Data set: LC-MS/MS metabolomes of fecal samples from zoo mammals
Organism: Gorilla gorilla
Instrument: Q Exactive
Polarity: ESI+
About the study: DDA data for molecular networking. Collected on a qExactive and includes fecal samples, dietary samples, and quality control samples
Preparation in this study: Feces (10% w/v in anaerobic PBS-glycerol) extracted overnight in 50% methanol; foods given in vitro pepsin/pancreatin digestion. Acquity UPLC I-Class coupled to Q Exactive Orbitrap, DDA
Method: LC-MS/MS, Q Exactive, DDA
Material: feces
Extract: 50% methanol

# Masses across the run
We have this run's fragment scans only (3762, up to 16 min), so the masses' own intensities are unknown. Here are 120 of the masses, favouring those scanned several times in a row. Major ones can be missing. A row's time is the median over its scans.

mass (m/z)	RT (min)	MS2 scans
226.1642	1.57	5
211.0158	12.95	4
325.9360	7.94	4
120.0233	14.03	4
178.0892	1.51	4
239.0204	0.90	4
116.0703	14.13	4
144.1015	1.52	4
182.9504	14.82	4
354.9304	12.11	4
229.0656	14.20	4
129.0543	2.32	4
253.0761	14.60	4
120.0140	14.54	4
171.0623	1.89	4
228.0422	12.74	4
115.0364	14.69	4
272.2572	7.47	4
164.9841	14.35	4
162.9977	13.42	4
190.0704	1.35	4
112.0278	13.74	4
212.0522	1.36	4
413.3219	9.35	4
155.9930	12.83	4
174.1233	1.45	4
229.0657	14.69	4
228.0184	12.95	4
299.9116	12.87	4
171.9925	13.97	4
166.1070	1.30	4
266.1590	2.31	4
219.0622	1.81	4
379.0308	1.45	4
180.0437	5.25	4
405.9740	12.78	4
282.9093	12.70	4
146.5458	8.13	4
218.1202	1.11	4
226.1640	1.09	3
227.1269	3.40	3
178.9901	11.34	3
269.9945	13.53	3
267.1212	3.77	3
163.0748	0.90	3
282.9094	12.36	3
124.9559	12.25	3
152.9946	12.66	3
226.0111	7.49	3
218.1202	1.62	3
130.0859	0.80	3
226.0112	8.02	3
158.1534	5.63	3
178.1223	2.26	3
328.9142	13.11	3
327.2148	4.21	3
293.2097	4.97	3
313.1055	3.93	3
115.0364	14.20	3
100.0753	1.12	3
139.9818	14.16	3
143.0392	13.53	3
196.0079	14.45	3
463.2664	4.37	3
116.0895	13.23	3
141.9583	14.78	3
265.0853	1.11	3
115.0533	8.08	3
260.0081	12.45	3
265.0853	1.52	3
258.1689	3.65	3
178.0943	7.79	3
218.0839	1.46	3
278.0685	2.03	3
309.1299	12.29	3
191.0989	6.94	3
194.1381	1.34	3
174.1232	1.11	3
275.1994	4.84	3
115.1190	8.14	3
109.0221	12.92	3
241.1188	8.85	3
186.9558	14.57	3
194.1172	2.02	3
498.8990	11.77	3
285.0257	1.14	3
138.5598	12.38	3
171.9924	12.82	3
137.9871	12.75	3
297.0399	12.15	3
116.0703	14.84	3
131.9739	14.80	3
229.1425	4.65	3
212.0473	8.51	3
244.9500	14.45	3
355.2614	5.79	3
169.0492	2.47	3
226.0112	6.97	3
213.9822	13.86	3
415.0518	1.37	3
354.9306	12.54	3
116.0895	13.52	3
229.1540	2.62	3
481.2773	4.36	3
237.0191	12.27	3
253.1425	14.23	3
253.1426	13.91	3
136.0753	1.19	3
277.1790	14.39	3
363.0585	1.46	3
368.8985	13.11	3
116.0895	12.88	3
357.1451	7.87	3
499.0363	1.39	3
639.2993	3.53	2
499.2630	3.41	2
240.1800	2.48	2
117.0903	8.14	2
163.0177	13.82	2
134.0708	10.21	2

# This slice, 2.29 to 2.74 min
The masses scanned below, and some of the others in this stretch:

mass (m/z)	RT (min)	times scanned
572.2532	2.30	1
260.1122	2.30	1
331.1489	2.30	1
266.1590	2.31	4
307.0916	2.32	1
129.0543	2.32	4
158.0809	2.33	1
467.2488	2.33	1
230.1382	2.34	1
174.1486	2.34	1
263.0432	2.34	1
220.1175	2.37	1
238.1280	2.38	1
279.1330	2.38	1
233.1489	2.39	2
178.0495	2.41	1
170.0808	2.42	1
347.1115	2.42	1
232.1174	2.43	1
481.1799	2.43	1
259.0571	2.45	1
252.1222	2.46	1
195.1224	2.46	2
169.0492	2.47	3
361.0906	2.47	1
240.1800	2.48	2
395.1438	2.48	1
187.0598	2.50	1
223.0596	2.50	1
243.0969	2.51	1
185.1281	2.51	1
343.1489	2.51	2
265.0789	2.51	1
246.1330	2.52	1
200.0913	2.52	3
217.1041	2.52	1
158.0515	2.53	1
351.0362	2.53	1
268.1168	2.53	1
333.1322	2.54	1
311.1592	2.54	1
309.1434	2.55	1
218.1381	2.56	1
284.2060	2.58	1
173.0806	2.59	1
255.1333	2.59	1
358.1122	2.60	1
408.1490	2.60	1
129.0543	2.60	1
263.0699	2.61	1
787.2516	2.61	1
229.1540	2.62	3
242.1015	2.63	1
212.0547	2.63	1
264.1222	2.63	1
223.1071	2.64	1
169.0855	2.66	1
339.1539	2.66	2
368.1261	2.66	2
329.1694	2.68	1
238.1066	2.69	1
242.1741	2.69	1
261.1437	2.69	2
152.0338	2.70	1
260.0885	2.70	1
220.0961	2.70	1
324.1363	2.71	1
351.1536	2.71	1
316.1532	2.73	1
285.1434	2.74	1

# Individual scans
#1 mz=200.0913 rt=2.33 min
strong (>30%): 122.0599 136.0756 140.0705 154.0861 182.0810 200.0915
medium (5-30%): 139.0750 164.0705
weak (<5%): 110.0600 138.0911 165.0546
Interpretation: The ion is C9H14NO4+. Estimated probability 1.00.
Annotated peaks:
200.0915 C9H14NO4+ precursor
182.0810 C9H12NO3+ (H2O lost)
164.0705 C9H10NO2+ (2 H2O lost)
154.0861 C8H12NO2+ (CH2O2 lost)
140.0705 C7H10NO2+ (C2H4O2 lost)
139.0750 C8H11O2+ (CH3NO2 lost)
136.0756 C8H10NO+ (CH2O2 + H2O lost)
122.0599 C7H8NO+ (C2H6O3 lost)

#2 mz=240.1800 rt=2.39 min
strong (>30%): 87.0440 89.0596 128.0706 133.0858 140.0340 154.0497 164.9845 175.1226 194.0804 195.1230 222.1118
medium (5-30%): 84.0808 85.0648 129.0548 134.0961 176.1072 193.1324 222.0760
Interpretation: The ion is C10H26NO5+. This scan alone may not settle the call. Much of the strong signal is not assigned to this ion.

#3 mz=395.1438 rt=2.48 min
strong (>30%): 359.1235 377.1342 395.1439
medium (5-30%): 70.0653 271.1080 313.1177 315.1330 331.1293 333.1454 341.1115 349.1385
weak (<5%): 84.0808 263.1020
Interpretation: Ion C18H23N2O8+, likely [M+H]+ of C18H22N2O8; structure open. Estimated probability 0.82.
Annotated peaks:
395.1439 C18H23N2O8+ precursor
377.1342 C18H21N2O7+ (H2O lost)
359.1235 C18H19N2O6+ (2 H2O lost)
349.1385 C17H21N2O6+ (CH2O2 lost)
333.1454 C17H21N2O5+ (CH2O3 lost)
331.1293 C17H19N2O5+ (CH2O2 + H2O lost)
315.1330 C17H19N2O4+ (CH4O4 lost)
313.1177 C17H17N2O4+
271.1080 C15H15N2O3+
84.0808 C5H10N+
70.0653 C4H8N+

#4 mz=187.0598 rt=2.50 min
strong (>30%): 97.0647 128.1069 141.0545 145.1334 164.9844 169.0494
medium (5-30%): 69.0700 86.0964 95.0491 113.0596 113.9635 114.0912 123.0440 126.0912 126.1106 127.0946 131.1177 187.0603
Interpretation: Neutral losses: H2O to 169.0494, CH2O2 to 141.0545, C2H2O3 to 113.0596. Low-mass fragments fit 169.0494 C8H9O4+, 141.0545 C7H9O3+, 123.0440 C7H7O2+, 113.0596 C6H9O2+, 97.0647 C6H9O+, 95.0491 C6H7O+, 69.0700 C5H9+.

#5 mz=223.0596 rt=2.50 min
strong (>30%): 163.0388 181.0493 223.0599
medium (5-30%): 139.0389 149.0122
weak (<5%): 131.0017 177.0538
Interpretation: The ion is C11H11O5+. Estimated probability 0.98.
Annotated peaks:
223.0599 C11H11O5+ precursor
181.0493 C9H9O4+ (C2H2O lost)
177.0538 C10H9O3+ (CH2O2 lost)
163.0388 C9H7O3+ (C2H4O2 lost)
139.0389 C7H7O3+ (C4H4O2 lost)

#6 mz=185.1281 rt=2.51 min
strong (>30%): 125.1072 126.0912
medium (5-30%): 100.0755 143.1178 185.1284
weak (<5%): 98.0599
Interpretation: [M+H]+ of C9H16N2O2, probably N-[3-(2-oxopyrrolidin-1-yl)propyl]acetamide, CC(=O)NCCCN1CCCC1=O. Estimated probability 0.75. Likely class: Pyrrolidines.
Structure candidates for C9H16N2O2 [M+H]+, most likely first:
N-[3-(2-oxopyrrolidin-1-yl)propyl]acetamide, CC(=O)NCCCN1CCCC1=O: 75%
none of these: 25%
Annotated peaks:
185.1284 C9H17N2O2+ precursor
143.1178 C7H15N2O+ (C2H2O lost)
126.0912 C7H12NO+ from *CCCN1CCCC1=O
125.1072 C7H13N2+ (C2H4O2 lost)
100.0755 C5H10NO+ (C4H7NO lost)
98.0599 C5H8NO+ (C4H9NO lost)

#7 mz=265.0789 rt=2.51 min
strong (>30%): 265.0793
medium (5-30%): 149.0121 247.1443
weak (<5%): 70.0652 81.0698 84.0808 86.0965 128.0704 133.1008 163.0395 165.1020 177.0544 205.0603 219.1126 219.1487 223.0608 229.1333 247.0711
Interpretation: The ion is C10H14N2NaO5+. Another ion of the same compound would help confirm this. Estimated probability 0.92.
Annotated peaks:
265.0793 C10H14N2NaO5+ precursor
205.0603 C10H9N2O3+
177.0544 C10H9O3+
163.0395 C9H7O3+
133.1008 C10H13+
128.0704 C6H10NO2+
86.0965 C5H12N+
84.0808 C5H10N+
81.0698 C6H9+
70.0652 C4H8N+

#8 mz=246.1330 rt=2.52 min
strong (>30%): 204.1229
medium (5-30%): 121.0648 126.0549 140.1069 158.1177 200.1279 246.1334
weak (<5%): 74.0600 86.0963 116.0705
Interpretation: Ion C11H20NO5+, likely [M+H]+ of C11H19NO5; structure open. Estimated probability 0.86. Likely class: Carboxylic acids and derivatives.
Annotated peaks:
246.1334 C11H20NO5+ precursor
204.1229 C9H18NO4+ (C2H2O lost)
200.1279 C10H18NO3+ (CH2O2 lost)
158.1177 C8H16NO2+ (C3H4O3 lost)
140.1069 C8H14NO+
126.0549 C6H8NO2+
121.0648 C8H9O+
86.0963 C5H12N+

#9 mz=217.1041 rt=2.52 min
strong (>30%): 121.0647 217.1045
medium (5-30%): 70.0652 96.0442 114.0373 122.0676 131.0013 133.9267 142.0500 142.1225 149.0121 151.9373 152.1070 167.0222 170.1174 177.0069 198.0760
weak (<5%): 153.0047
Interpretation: Low-mass fragments fit 152.1070 C9H14NO+, 142.0500 C6H8NO3+, 96.0442 C5H6NO+.

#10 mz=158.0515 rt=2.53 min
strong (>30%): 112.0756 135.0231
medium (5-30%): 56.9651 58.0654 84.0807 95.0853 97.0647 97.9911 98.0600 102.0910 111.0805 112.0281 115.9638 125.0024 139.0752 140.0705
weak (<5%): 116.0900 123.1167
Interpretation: Low-mass fragments fit 112.0756 C6H10NO+, 98.0600 C5H8NO+, 97.0647 C6H9O+, 84.0807 C5H10N+.

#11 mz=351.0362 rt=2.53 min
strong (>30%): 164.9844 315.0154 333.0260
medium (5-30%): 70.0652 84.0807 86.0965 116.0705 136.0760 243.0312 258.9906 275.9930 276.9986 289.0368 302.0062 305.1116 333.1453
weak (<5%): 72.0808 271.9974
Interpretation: Neutral losses: H2O to 333.0260, 2 H2O to 315.0154. Ranked ion formulas (unconfirmed): C15H12ClN2O6+ 0.63. Top candidate: [M+H]+ of C15H11ClN2O6. Under C15H12ClN2O6+: assigned ions: 333.0260 C15H10ClN2O5+, 315.0154 C15H8ClN2O4+, 289.0368 C14H10ClN2O3+, 243.0312 C13H8ClN2O+.

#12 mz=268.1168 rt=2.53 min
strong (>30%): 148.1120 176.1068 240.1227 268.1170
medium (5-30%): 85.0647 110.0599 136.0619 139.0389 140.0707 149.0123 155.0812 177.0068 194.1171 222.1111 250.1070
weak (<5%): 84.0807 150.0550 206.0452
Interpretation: Ion C13H18NO5+, likely [M+H]+ of C13H17NO5; structure open. Estimated probability 0.87.
Annotated peaks:
268.1170 C13H18NO5+ precursor
250.1070 C13H16NO4+ (H2O lost)
240.1227 C12H18NO4+ (CO lost)
206.0452 C10H8NO4+
194.1171 C11H16NO2+ (C2H2O3 lost)
176.1068 C11H14NO+ (C2H4O4 lost)
148.1120 C10H14N+
140.0707 C7H10NO2+
139.0389 C7H7O3+
110.0599 C6H8NO+
85.0647 C5H9O+

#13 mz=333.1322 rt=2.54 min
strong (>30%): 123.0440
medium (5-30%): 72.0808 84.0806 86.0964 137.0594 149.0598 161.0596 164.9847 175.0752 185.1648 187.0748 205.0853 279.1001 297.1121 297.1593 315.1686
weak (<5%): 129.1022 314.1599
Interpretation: Neutral losses: 2 H2O to 297.1121, C6H10O4 to 187.0748. Low-mass fragments fit 123.0440 C7H7O2+, 86.0964 C5H12N+, 84.0806 C5H10N+, 72.0808 C4H10N+. Commonly read as 86.0964 (leucine or isoleucine immonium), though other structures fit.

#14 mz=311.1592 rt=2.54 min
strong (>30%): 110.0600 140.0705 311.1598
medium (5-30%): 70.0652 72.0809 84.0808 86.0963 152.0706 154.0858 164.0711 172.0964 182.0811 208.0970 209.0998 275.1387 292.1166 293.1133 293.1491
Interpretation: The ion is C15H23N2O5+. Estimated probability 0.91.
Annotated peaks:
311.1598 C15H23N2O5+ precursor
293.1491 C15H21N2O4+ (H2O lost)
275.1387 C15H19N2O3+ (2 H2O lost)
208.0970 C11H14NO3+
182.0811 C9H12NO3+
172.0964 C8H14NO3+
164.0711 C9H10NO2+
154.0858 C8H12NO2+
152.0706 C8H10NO2+
140.0705 C7H10NO2+
110.0600 C6H8NO+
86.0963 C5H12N+
84.0808 C5H10N+
72.0809 C4H10N+
70.0652 C4H8N+

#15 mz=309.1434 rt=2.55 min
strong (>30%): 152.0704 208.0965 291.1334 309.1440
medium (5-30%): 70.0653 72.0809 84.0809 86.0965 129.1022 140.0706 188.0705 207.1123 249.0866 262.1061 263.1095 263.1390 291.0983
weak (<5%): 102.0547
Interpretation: Ion C15H21N2O5+, likely [M+H]+ of C15H20N2O5; structure open. Estimated probability 0.70. Likely class: Carboxylic acids and derivatives.
Annotated peaks:
309.1440 C15H21N2O5+ precursor
291.1334 C15H19N2O4+ (H2O lost)
263.1390 C14H19N2O3+ (CH2O2 lost)
249.0866 C12H13N2O4+ (C3H8O lost)
208.0965 C11H14NO3+
207.1123 C11H15N2O2+
188.0705 C11H10NO2+
152.0704 C8H10NO2+
140.0706 C7H10NO2+
129.1022 C6H13N2O+
102.0547 C4H8NO2+
86.0965 C5H12N+
84.0809 C5H10N+
72.0809 C4H10N+
70.0653 C4H8N+

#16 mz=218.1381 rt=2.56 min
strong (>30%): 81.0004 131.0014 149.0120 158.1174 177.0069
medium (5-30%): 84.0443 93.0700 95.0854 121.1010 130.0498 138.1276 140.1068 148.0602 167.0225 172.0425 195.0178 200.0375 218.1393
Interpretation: Best ion formula, uncertain: C10H20NO4+.

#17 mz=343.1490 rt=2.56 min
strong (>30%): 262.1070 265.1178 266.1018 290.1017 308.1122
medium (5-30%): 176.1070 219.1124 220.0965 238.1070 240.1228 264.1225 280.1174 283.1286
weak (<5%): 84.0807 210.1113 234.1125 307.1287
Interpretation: The ion is C15H23N2O7+. Estimated probability 0.93.
Annotated peaks:
308.1122 C15H18NO6+ (H2O + NH3 lost)
307.1287 C15H19N2O5+ (2 H2O lost)
290.1017 C15H16NO5+ (2 H2O + NH3 lost)
283.1286 C13H19N2O5+ (C2H4O2 lost)
280.1174 C14H18NO5+ (CH5NO2 lost)
266.1018 C13H16NO5+ (C2H7NO2 lost)
265.1178 C13H17N2O4+ (C2H6O3 lost)
264.1225 C14H18NO4+ (CH5NO3 lost)
262.1070 C14H16NO4+
240.1228 C12H18NO4+
238.1070 C12H16NO4+
220.0965 C12H14NO3+
219.1124 C12H15N2O2+
210.1113 C11H16NO3+
176.1070 C11H14NO+

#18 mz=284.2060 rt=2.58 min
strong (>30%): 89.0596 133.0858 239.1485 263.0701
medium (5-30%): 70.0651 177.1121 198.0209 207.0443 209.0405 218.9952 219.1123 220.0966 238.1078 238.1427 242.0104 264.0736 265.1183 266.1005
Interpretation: Ion C12H30NO6+, likely [M+NH4]+ of C12H26O6; structure open. Estimated probability 0.86. Likely class: Organooxygen compounds. This scan alone may not settle the call.
Structure candidates for C12H26O6 [M+NH4]+, most likely first:
3,6,9,12,15-Pentaoxaheptadecan-1-ol, CCOCCOCCOCCOCCOCCO: 49%
none of these: 51%
Annotated peaks:
239.1485 C10H23O6+ (C2H7N lost)
133.0858 C6H13O3+
89.0596 C4H9O2+

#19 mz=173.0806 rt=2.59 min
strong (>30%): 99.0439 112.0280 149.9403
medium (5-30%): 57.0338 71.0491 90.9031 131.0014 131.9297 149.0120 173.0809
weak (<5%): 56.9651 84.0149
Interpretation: Best ion formula, uncertain: C8H13O4+. The call may need more than this one scan. Estimated probability 0.73.
Structure candidates for C8H14O5 [M+H-H2O]+, most likely first:
2,3-dihydroxypropyl 5-oxopentanoate, O=CCCCC(=O)OCC(O)CO: 14%
none of these: 86%
Annotated peaks:
173.0809 C8H13O4+ precursor
99.0439 C5H7O2+ (C3H6O2 lost)
71.0491 C4H7O+
57.0338 C3H5O+

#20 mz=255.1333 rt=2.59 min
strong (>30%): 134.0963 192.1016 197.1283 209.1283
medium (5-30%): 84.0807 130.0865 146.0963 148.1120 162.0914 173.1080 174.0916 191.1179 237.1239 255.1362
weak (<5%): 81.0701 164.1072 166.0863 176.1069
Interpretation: Ion C12H19N2O4+, likely [M+H]+ of C12H18N2O4; structure open. Estimated probability 0.99.
Structure candidates for C12H18N2O4 [M+H]+, most likely first:
pyrraline, NC(CCCCn1c(C=O)ccc1CO)C(=O)O: 9%
NC(CCCCn1cccc1C(=O)CO)C(=O)O (in silico): 5%
none of these: 86%
Annotated peaks:
255.1362 C12H19N2O4+ precursor
237.1239 C12H17N2O3+ (H2O lost)
209.1283 C11H17N2O2+ (CH2O2 lost)
197.1283 C10H17N2O2+ (C2H2O2 lost)
192.1016 C11H14NO2+ (CH5NO2 lost)
191.1179 C11H15N2O+ (CH2O2 + H2O lost)
176.1069 C11H14NO+ (CH5NO3 lost)
174.0916 C11H12NO+
173.1080 C11H13N2+
164.1072 C10H14NO+ (C2H5NO3 lost)
162.0914 C10H12NO+ (C2H7NO3 lost)
148.1120 C10H14N+
146.0963 C10H12N+
134.0963 C9H12N+
130.0865 C6H12NO2+
84.0807 C5H10N+

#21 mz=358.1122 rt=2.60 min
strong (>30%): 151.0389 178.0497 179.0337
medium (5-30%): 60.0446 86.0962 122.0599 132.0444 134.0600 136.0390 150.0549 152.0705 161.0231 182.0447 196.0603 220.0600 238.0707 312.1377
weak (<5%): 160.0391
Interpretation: The ion is C15H20NO9+. Estimated probability 1.00. Likely class: Carboxylic acids and derivatives.
Annotated peaks:
238.0707 C11H12NO5+
220.0600 C11H10NO4+
196.0603 C9H10NO4+
182.0447 C8H8NO4+
179.0337 C9H7O4+
178.0497 C9H8NO3+
161.0231 C9H5O3+
160.0391 C9H6NO2+
152.0705 C8H10NO2+
151.0389 C8H7O3+
150.0549 C8H8NO2+
136.0390 C7H6NO2+
134.0600 C8H8NO+
132.0444 C8H6NO+
122.0599 C7H8NO+
86.0962 C5H12N+
60.0446 C2H6NO+

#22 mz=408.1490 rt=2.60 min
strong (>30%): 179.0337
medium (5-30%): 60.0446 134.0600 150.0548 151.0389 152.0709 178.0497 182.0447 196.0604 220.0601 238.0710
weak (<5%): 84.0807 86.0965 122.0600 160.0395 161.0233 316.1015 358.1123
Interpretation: The ion is C16H26NO11+. Estimated probability 0.99. Likely class: Organooxygen compounds.
Annotated peaks:
220.0601 C11H10NO4+
196.0604 C9H10NO4+
182.0447 C8H8NO4+
179.0337 C9H7O4+
178.0497 C9H8NO3+
161.0233 C9H5O3+
160.0395 C9H6NO2+
152.0709 C8H10NO2+
151.0389 C8H7O3+
150.0548 C8H8NO2+
134.0600 C8H8NO+
86.0965 C5H12N+
60.0446 C2H6NO+

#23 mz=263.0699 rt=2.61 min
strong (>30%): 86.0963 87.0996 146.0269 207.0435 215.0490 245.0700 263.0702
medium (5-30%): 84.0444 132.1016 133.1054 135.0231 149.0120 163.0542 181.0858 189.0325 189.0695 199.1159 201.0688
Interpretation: Neutral losses: C2H2O3 to 189.0695. Low-mass fragments fit 132.1016 C6H14NO2+, 86.0963 C5H12N+, 84.0444 C4H6NO+. Commonly read as 86.0963 (leucine or isoleucine immonium), though other structures fit.

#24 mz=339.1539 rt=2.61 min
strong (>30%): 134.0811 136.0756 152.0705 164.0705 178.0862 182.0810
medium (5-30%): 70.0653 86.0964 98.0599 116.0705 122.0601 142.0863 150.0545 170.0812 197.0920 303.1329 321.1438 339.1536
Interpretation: The ion is C16H23N2O6+. Estimated probability 0.93.
Annotated peaks:
339.1536 C16H23N2O6+ precursor
321.1438 C16H21N2O5+ (H2O lost)
303.1329 C16H19N2O4+ (2 H2O lost)
197.0920 C9H13N2O3+
182.0810 C9H12NO3+
178.0862 C10H12NO2+
170.0812 C8H12NO3+
164.0705 C9H10NO2+
152.0705 C8H10NO2+
150.0545 C8H8NO2+
142.0863 C7H12NO2+
136.0756 C8H10NO+
134.0811 C5H12NO3+
122.0601 C7H8NO+
116.0705 C5H10NO2+
98.0599 C5H8NO+
86.0964 C5H12N+
70.0653 C4H8N+

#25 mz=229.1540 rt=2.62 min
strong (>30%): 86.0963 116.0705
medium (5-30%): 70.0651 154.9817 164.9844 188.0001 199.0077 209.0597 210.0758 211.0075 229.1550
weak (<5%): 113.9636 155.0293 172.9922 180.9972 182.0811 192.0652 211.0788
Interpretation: Ion C11H21N2O3+, likely [M+H]+ of C11H20N2O3; structure open. Estimated probability 0.99.
Structure candidates for C11H20N2O3 [M+H]+, most likely first:
Leucylproline, CC(C)CC(N)C(=O)N1CCCC1C(=O)O: 18%
H-Ile-Pro-OH, CCC(C)C(N)C(=O)N1CCCC1C(=O)O: 12%
none of these: 70%
Annotated peaks:
229.1550 C11H21N2O3+ precursor
116.0705 C5H10NO2+
86.0963 C5H12N+
70.0651 C4H8N+

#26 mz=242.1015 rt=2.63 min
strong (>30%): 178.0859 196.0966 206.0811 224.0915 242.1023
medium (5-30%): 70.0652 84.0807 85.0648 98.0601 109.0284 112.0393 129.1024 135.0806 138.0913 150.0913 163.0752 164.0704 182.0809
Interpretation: Ion C11H16NO5+, likely [M+H]+ of C11H15NO5; structure open. Estimated probability 0.84.
Annotated peaks:
242.1023 C11H16NO5+ precursor
224.0915 C11H14NO4+ (H2O lost)
206.0811 C11H12NO3+ (2 H2O lost)
196.0966 C10H14NO3+ (CH2O2 lost)
182.0809 C9H12NO3+ (C2H4O2 lost)
178.0859 C10H12NO2+ (CH2O2 + H2O lost)
164.0704 C9H10NO2+ (C2H6O3 lost)
163.0752 C10H11O2+ (CH5NO3 lost)
150.0913 C9H12NO+ (C2H4O4 lost)
138.0913 C8H12NO+
135.0806 C9H11O+
112.0393 C5H6NO2+
109.0284 C6H5O2+
98.0601 C5H8NO+
85.0648 C5H9O+
84.0807 C5H10N+
70.0652 C4H8N+

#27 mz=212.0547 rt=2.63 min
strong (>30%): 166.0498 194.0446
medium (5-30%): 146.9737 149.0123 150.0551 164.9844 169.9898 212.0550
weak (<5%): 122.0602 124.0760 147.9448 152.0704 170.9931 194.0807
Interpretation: Best ion formula, uncertain: C9H10NO5+. Estimated probability 0.80.
Structure candidates for C9H9NO5 [M+H]+, most likely first:
Betalamic acid, O=CC=C1C=C(C(=O)O)NC(C(=O)O)C1: 16%
O=CC(C(=O)O)=C1C=CNC(C(=O)O)C1: 12%
O=C(O)C(=O)C=CC1=CNC(C(=O)O)C1: 12%
none of these: 60%
Annotated peaks:
212.0550 C9H10NO5+ precursor
194.0446 C9H8NO4+ (H2O lost)
166.0498 C8H8NO3+ (CH2O2 lost)
150.0551 C8H8NO2+ (CH2O3 lost)
124.0760 C7H10NO+ (C2O4 lost)

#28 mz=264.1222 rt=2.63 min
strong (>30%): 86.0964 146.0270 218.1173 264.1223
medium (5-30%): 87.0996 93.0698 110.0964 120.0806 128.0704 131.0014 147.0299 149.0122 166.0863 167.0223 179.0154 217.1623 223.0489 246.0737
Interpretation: Best ion formula, uncertain: C14H18NO4+. Estimated probability 0.89.
Annotated peaks:
264.1223 C14H18NO4+ precursor
218.1173 C13H16NO2+ (CH2O2 lost)
166.0863 C9H12NO2+ (C5H6O2 lost)
128.0704 C6H10NO2+
120.0806 C8H10N+
110.0964 C7H12N+
93.0698 C7H9+
86.0964 C5H12N+

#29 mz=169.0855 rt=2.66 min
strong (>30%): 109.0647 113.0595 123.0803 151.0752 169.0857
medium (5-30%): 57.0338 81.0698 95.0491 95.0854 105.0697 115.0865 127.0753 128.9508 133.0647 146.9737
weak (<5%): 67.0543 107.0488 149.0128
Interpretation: The ion is C9H13O3+. This scan alone may not settle the call. Estimated probability 0.98.
Annotated peaks:
169.0857 C9H13O3+ precursor
151.0752 C9H11O2+ (H2O lost)
133.0647 C9H9O+ (2 H2O lost)
127.0753 C7H11O2+ (C2H2O lost)
123.0803 C8H11O+ (CH2O2 lost)
113.0595 C6H9O2+ (C3H4O lost)
109.0647 C7H9O+ (C2H4O2 lost)
107.0488 C7H7O+ (C2H6O2 lost)
105.0697 C8H9+ (CH2O2 + H2O lost)
95.0854 C7H11+ (C2H2O3 lost)
95.0491 C6H7O+ (C3H6O2 lost)
81.0698 C6H9+ (C3H4O3 lost)
67.0543 C5H7+
57.0338 C3H5O+

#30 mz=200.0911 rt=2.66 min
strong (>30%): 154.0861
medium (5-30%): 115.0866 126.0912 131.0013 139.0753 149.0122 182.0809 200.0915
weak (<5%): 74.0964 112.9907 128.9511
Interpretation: Best ion formula, uncertain: C9H14NO4+. Estimated probability 0.86.
Annotated peaks:
200.0915 C9H14NO4+ precursor
182.0809 C9H12NO3+ (H2O lost)
154.0861 C8H12NO2+ (CH2O2 lost)
139.0753 C8H11O2+ (CH3NO2 lost)
126.0912 C7H12NO+ (C2H2O3 lost)

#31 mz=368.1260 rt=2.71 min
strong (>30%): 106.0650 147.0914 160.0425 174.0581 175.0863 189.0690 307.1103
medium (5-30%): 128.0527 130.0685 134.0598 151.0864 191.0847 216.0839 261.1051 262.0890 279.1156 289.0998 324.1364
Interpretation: Tentatively CC1(C)SC(C(NC(=O)C(N)c2ccccc2)C(=O)O)NC1C(=O)O or a related isomer (C16H21N3O5S, [M+H]+). Estimated probability 0.60. Likely class: Carboxylic acids and derivatives.
Annotated peaks:
324.1364 C15H22N3O3S+ (CO2 lost)
307.1103 C15H19N2O3S+ (CH3NO2 lost)
289.0998 C15H17N2O2S+ (CH5NO3 lost)
279.1156 C14H19N2O2S+ (C2H3NO3 lost)
262.0890 C14H16NO2S+
261.1051 C14H17N2OS+
216.0839 C13H14NS+
175.0863 C10H11N2O+
174.0581 C7H12NO2S+
160.0425 C6H10NO2S+
151.0864 C8H11N2O+
147.0914 C9H11N2+
134.0598 C8H8NO+
130.0685 C6H12NS+
128.0527 C6H10NS+
106.0650 C7H8N+

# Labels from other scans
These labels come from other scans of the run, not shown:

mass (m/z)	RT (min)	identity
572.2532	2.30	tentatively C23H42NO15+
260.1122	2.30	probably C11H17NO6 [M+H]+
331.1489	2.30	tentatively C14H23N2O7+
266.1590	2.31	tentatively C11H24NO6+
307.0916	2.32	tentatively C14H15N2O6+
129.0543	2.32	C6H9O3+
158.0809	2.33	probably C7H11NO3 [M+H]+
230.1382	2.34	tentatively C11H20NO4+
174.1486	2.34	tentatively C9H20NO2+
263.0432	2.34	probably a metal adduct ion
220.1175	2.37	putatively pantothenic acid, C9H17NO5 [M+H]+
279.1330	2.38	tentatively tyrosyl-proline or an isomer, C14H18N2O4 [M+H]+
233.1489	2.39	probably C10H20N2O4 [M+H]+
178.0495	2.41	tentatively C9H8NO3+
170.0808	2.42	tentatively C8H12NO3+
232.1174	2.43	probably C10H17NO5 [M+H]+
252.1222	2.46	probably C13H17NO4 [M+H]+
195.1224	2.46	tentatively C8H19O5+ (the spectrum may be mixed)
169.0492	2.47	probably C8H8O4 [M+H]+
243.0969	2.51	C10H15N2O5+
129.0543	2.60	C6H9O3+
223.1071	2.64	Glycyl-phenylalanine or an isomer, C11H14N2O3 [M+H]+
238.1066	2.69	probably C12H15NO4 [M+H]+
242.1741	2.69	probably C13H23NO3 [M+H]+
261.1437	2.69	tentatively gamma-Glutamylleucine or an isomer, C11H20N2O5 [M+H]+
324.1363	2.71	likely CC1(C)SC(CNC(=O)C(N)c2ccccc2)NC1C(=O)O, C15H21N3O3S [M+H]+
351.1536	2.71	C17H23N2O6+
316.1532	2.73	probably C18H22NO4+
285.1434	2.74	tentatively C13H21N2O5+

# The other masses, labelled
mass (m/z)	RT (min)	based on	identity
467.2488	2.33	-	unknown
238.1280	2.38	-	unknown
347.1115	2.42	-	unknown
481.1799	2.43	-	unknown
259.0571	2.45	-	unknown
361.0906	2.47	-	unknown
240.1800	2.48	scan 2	probably C10H26NO5+ (the spectrum may be mixed), in a PEG-type series, so probably a contaminant
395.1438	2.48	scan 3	probably C18H22N2O8 [M+H]+
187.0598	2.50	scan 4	unknown
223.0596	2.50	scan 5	C11H11O5+
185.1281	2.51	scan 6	likely N-[3-(2-oxopyrrolidin-1-yl)propyl]acetamide, C9H16N2O2 [M+H]+
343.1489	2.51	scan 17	C15H23N2O7+
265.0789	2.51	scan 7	probably C10H14N2NaO5+
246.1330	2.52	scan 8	probably C11H19NO5 [M+H]+
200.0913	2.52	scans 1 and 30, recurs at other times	C9H14NO4+ (perhaps background, or a peak's tail)
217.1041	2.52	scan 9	unknown
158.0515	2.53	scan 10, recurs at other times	unknown (perhaps background, or a peak's tail)
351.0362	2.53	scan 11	unknown
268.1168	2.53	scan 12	probably C13H17NO5 [M+H]+
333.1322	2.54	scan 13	unknown
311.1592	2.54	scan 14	C15H23N2O5+
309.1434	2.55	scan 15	probably C15H20N2O5 [M+H]+
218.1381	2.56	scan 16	tentatively C10H20NO4+
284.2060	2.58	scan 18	probably C12H26O6 [M+NH4]+, in a PEG-type series, so probably a contaminant
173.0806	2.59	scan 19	tentatively C8H13O4+
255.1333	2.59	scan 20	probably C12H18N2O4 [M+H]+
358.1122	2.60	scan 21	C15H20NO9+
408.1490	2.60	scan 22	C16H26NO11+
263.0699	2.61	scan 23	unknown
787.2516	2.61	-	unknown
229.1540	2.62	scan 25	probably C11H20N2O3 [M+H]+
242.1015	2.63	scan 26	probably C11H15NO5 [M+H]+
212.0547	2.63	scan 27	tentatively C9H10NO5+
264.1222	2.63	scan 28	tentatively C14H18NO4+
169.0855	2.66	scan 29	probably C9H13O3+
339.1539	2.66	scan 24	C16H23N2O6+
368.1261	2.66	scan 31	tentatively CC1(C)SC(C(NC(=O)C(N)c2ccccc2)C(=O)O)NC1C(=O)O or an isomer, C16H21N3O5S [M+H]+
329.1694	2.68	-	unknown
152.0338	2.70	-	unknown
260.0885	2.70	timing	probably [M+Na]+ of the molecule that gives 238.1066 (C12H15NO4)
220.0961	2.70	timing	probably [M+H-H2O]+ of the molecule that gives 238.1066 (C12H15NO4)

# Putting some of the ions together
- At 2.69 min, 3 masses probably come from one molecule, C12H15NO4: 238.1066 [M+H]+, 260.0885 [M+Na]+ and 220.0961 [M+H-H2O]+.